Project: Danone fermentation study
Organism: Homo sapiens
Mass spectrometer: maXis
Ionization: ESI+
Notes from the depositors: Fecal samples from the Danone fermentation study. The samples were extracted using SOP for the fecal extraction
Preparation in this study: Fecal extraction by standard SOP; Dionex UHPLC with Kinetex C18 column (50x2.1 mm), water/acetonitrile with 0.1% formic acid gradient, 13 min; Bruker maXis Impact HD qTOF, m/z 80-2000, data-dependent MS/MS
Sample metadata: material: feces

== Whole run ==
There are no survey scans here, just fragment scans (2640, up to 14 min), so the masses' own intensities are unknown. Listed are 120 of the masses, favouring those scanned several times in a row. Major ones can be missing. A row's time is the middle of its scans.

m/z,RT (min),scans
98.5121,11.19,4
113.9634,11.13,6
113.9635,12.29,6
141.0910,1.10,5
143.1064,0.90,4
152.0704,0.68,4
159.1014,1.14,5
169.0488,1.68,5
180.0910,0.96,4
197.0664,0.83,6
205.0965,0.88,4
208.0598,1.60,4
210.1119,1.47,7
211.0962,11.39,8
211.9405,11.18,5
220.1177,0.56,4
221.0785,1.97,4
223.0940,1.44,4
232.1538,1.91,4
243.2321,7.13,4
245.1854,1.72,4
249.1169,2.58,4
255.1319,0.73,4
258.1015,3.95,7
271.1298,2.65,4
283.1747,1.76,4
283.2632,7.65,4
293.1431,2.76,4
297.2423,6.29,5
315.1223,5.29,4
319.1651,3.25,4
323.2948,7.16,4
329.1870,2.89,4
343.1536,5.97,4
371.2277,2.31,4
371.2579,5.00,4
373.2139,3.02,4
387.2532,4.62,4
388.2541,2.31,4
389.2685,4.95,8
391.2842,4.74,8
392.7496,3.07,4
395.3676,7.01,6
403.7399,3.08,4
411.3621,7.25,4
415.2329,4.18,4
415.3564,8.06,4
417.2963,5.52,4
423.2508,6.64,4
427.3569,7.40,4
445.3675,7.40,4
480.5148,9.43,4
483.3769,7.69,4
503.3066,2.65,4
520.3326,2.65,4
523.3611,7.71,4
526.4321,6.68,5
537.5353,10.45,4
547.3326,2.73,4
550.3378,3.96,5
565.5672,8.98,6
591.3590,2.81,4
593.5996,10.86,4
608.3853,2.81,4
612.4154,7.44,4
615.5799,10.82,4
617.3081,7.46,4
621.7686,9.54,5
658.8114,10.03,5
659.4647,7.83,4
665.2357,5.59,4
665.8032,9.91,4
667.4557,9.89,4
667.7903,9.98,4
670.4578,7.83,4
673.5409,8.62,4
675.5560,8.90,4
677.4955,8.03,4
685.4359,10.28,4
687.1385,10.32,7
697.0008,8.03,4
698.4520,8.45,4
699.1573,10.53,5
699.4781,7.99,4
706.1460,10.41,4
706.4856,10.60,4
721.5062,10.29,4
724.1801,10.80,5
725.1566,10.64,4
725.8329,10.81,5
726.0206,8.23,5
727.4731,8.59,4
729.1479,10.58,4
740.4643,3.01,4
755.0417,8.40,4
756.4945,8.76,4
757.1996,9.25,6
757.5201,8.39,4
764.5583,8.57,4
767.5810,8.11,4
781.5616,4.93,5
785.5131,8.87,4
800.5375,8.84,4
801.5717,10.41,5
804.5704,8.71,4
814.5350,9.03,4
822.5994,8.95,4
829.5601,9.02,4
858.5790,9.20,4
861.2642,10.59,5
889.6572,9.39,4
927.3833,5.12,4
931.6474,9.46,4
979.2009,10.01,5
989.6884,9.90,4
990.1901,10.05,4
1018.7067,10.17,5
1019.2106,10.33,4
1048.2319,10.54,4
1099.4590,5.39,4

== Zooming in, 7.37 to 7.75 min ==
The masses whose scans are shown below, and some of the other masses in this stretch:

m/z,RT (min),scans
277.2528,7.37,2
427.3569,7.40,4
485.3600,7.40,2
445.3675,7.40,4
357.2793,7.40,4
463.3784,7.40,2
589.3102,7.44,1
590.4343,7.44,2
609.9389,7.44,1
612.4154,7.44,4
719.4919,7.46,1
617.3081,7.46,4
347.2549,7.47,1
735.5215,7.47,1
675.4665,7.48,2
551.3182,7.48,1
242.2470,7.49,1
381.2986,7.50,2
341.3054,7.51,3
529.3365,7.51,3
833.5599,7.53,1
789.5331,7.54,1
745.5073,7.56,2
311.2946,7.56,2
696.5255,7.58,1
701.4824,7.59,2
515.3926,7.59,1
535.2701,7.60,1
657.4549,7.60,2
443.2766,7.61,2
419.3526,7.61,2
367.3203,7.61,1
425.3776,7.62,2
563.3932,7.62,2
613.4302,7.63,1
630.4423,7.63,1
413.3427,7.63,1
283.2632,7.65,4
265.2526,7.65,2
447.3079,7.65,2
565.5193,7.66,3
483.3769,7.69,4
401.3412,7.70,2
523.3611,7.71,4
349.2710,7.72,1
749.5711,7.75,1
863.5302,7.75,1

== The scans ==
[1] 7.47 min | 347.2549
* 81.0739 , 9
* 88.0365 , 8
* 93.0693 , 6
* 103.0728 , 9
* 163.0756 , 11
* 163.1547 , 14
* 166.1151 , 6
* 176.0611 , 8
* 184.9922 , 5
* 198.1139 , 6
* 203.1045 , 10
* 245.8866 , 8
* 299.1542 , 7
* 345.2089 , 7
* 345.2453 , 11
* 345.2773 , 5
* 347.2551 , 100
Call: The ion is C20H36NaO3+. Another ion of the same compound would help confirm this.

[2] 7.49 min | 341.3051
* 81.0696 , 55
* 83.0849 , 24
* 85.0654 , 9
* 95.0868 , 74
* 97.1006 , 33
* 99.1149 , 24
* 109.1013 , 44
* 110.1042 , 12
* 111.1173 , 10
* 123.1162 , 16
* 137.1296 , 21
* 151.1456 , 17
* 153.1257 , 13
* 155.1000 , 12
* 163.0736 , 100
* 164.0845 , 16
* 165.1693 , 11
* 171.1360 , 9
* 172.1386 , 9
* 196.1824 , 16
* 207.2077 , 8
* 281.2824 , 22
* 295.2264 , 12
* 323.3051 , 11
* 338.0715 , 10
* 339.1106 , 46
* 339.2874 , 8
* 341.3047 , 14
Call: The ion is C21H41O3+.

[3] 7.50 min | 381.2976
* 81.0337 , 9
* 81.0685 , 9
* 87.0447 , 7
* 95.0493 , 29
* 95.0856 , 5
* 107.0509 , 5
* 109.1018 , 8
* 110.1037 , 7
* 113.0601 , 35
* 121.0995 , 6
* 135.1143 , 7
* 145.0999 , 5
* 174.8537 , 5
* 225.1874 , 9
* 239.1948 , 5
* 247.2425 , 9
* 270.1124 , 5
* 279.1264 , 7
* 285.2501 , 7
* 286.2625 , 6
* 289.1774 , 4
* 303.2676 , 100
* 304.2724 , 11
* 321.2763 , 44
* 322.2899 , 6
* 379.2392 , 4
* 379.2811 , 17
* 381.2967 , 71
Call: Mass differences fit C2H4O2 to 321.2763. Small ions: 113.0601 C6H9O2+, 95.0856 C7H11+, 95.0493 C6H7O+, 87.0447 C4H7O2+, 81.0337 C5H5O+.

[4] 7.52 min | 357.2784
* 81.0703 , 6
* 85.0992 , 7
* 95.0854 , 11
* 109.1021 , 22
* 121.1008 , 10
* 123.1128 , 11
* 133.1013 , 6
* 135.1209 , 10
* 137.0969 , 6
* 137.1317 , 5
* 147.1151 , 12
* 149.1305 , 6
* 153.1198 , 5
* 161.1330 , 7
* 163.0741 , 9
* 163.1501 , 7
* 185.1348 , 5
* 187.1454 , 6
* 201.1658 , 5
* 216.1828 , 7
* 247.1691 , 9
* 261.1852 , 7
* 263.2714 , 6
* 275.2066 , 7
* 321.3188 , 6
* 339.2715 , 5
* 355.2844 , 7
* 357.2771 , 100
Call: The ion is C24H37O2+.

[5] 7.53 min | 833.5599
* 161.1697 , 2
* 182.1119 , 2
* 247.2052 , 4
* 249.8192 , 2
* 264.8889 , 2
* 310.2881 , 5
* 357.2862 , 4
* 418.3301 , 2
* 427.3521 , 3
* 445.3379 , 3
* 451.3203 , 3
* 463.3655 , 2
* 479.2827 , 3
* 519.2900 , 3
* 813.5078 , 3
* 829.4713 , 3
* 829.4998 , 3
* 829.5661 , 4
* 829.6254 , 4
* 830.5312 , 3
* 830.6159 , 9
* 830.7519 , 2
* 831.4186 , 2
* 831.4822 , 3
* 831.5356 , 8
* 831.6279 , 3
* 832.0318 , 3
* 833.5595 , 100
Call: Best ion formula, uncertain: C42H82NaO14+. Another ion of the same compound would help confirm this.

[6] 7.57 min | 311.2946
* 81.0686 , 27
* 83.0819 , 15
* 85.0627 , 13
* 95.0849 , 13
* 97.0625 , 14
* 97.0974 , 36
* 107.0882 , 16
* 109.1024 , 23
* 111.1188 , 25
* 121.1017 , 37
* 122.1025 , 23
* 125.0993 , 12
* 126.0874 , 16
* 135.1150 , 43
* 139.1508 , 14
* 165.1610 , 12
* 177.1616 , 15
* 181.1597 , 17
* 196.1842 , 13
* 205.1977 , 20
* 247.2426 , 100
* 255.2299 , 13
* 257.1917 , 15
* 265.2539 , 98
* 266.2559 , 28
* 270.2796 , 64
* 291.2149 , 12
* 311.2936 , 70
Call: C20H39O2+; most likely C20H38O2 as [M+H]+. No structure assigned. Some main peaks are unassigned, so the spectrum may be mixed.

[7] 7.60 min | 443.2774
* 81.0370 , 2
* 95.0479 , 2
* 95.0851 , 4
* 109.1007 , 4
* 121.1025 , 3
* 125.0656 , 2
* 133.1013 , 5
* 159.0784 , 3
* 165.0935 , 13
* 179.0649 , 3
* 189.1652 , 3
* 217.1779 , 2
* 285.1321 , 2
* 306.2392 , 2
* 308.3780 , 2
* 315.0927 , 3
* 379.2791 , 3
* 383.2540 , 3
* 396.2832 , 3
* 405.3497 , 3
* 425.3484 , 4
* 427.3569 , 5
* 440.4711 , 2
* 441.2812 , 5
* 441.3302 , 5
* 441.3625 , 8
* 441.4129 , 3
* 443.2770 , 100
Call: Small ions: 133.1013 C10H13+, 109.1007 C8H13+, 95.0851 C7H11+.

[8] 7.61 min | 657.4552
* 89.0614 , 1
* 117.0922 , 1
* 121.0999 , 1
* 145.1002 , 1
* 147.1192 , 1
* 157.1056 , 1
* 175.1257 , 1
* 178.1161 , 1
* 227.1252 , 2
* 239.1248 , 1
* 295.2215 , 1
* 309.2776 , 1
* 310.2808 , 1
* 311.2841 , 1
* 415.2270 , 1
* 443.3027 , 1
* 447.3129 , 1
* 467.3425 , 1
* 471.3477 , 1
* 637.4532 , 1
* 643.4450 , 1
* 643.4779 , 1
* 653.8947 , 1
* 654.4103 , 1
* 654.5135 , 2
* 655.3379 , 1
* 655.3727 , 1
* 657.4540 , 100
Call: The ion is C34H66NaO10+. Another ion of the same compound would help confirm this.

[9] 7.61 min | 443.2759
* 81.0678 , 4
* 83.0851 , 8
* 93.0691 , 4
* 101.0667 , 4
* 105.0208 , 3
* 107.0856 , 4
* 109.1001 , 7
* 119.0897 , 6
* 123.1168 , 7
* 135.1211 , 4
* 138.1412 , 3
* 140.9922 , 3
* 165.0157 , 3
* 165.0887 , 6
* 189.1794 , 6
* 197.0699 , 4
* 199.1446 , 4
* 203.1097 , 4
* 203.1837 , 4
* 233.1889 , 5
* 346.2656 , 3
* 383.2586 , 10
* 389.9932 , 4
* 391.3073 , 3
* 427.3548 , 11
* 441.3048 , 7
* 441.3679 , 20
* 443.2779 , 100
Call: Small ions: 123.1168 C9H15+, 107.0856 C8H11+, 93.0691 C7H9+, 83.0851 C6H11+.

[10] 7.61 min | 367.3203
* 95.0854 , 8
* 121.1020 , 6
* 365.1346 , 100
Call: Best ion formula, uncertain: C23H43O3+. Another ion of the same compound would help confirm this. Some main peaks are unassigned, so the spectrum may be mixed.

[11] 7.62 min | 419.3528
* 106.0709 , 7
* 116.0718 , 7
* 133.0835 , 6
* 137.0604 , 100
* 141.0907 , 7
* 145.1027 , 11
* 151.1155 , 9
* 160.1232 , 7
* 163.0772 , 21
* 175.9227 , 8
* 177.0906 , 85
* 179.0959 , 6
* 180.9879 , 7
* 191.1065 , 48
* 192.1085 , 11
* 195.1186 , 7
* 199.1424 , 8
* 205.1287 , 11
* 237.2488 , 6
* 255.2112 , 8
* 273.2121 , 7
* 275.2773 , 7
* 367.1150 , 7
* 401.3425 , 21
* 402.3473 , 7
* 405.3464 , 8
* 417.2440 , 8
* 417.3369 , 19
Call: Best ion formula, uncertain: C27H47O3+. Estimated probability 0.81.

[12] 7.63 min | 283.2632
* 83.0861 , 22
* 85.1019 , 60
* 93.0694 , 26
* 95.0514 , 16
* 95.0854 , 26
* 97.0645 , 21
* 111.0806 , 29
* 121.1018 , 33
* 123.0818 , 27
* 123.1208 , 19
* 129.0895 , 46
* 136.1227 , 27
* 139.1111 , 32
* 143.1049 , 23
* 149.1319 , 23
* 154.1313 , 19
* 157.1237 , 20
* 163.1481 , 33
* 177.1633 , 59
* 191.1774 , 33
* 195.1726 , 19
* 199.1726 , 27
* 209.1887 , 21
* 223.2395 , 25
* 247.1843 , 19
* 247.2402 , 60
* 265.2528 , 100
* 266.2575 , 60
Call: The ion is C18H35O2+. A better scan would help confirm this.

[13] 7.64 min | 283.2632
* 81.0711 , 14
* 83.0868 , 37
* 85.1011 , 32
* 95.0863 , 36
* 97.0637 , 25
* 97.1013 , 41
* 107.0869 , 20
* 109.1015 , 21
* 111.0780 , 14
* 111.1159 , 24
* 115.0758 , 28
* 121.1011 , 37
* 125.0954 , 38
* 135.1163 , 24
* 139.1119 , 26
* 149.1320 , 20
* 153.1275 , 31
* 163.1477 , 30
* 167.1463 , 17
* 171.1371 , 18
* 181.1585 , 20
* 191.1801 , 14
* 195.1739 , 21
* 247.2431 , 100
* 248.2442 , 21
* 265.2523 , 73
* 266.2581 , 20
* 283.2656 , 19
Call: The ion is C18H35O2+. Estimated probability 1.00.

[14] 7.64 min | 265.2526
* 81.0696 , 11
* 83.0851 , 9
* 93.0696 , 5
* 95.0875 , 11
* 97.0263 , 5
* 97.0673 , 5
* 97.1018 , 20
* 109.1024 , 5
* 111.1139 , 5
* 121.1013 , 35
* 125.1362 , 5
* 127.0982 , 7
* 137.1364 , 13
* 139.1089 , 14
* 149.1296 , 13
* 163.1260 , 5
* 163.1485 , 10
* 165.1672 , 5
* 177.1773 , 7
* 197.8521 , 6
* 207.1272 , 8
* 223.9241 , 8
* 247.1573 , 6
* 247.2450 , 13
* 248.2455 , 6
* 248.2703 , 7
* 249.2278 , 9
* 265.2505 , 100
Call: Small ions: 163.1485 C12H19+, 121.1013 C9H13+, 97.1018 C7H13+, 83.0851 C6H11+, 81.0696 C6H9+.

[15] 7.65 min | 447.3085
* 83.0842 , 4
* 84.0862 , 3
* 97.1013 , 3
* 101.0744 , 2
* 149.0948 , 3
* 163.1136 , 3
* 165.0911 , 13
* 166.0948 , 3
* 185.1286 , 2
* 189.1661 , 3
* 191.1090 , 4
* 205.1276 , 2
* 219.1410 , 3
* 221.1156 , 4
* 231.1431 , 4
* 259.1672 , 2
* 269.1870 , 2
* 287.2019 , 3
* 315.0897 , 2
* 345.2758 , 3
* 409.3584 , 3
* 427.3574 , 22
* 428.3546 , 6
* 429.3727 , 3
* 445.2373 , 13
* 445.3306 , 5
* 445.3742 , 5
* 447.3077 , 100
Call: Best ion formula, uncertain: C25H44NaO5+. A better scan would help confirm this.

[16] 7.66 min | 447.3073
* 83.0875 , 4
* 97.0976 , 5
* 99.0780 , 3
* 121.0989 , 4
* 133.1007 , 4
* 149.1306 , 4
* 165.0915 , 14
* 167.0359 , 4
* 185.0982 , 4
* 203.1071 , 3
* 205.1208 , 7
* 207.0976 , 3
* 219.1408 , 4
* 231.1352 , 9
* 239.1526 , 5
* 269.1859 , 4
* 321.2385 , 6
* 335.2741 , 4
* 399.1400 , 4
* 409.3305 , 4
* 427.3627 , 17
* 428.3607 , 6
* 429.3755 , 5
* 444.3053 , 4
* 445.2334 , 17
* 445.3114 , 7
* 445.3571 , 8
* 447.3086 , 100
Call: Best ion formula, uncertain: C25H44NaO5+. A better scan would help confirm this.

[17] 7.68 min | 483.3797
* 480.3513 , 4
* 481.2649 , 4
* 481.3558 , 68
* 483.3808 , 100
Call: Best ion formula, uncertain: C30H52NaO3+. A better scan would help confirm this.

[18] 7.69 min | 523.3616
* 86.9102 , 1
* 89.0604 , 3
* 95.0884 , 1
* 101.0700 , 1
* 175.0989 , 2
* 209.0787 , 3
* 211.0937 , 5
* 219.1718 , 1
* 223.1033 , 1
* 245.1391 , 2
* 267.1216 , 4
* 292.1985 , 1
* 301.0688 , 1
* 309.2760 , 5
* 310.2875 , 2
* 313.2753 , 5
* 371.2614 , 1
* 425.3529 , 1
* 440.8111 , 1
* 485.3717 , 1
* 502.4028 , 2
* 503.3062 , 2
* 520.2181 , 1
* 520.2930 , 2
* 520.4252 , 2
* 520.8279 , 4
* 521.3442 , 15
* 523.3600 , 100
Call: Best ion formula, uncertain: C30H51O7+. A better scan would help confirm this.

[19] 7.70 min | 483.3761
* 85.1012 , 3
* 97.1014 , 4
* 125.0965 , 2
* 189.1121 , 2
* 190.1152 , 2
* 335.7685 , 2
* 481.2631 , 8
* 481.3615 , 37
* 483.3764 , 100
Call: Small ions: 125.0965 C8H13O+, 97.1014 C7H13+, 85.1012 C6H13+.

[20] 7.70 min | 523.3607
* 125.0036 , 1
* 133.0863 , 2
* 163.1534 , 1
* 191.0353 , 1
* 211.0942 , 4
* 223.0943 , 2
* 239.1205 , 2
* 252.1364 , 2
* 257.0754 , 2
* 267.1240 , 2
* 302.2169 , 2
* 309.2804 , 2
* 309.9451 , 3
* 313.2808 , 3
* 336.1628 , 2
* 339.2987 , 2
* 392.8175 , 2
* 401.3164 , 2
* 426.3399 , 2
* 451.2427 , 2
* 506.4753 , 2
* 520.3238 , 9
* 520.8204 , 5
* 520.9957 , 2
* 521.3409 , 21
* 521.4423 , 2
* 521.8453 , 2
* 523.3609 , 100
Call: Best ion formula, uncertain: C30H51O7+. A better scan would help confirm this.

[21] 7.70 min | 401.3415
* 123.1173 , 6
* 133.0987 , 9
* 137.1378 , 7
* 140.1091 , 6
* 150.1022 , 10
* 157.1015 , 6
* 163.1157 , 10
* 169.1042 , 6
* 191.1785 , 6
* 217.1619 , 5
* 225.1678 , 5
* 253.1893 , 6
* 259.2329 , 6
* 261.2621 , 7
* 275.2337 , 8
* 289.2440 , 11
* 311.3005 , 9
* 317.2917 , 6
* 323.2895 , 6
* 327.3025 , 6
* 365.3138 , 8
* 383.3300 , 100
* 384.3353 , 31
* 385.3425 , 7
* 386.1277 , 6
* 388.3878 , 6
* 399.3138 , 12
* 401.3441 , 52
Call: Mass differences fit H2O to 383.3300. Small ions: 157.1015 C12H13+, 150.1022 C8H12N3+, 123.1173 C9H15+.

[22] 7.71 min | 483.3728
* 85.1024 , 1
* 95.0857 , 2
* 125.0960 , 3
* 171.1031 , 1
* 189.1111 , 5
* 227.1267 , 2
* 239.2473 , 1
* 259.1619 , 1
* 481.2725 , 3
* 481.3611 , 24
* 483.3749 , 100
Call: Small ions: 125.0960 C8H13O+, 95.0857 C7H11+.

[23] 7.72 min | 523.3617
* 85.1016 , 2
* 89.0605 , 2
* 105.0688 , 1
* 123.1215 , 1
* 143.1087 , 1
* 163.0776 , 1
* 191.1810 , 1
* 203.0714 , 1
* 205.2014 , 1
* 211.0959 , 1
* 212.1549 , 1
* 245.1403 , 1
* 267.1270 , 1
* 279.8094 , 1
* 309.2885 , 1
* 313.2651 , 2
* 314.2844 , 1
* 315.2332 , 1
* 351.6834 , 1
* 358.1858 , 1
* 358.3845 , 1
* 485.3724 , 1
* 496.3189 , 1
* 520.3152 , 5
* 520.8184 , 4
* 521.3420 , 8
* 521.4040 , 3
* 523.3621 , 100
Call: Best ion formula, uncertain: C30H51O7+. A better scan would help confirm this.

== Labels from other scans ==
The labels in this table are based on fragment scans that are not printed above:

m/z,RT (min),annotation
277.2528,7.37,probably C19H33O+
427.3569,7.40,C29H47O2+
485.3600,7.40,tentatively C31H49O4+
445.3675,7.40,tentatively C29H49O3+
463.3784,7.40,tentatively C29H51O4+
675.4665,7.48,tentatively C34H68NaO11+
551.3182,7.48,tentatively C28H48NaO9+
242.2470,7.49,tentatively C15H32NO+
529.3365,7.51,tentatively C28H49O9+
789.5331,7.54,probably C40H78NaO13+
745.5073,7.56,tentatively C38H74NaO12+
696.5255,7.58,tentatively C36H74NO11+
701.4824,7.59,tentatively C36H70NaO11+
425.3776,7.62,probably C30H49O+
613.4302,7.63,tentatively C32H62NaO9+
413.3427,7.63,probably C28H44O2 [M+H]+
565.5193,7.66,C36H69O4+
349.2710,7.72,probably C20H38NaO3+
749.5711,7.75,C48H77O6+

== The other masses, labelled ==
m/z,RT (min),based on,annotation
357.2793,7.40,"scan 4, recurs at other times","probably C24H37O2+ (perhaps background, or a peak's tail)"
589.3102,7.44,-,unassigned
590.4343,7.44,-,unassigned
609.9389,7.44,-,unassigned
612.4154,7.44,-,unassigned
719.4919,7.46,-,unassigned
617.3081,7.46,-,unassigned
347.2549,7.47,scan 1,probably C20H36NaO3+
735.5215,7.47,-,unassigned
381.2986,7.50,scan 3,unassigned
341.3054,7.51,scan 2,probably C21H41O3+
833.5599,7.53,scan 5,tentatively C42H82NaO14+
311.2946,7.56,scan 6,probably C20H38O2 [M+H]+ (the spectrum may be mixed)
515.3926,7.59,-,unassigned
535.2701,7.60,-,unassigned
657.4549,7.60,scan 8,probably C34H66NaO10+
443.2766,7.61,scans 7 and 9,unassigned
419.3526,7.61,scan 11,tentatively C27H47O3+
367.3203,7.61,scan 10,tentatively C23H43O3+ (the spectrum may be mixed)
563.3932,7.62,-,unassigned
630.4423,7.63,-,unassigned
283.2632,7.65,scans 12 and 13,probably C18H35O2+
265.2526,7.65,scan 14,unassigned
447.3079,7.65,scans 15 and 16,tentatively C25H44NaO5+
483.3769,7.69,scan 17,tentatively C30H52NaO3+
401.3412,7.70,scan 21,unassigned
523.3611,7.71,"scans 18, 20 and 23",tentatively C30H51O7+
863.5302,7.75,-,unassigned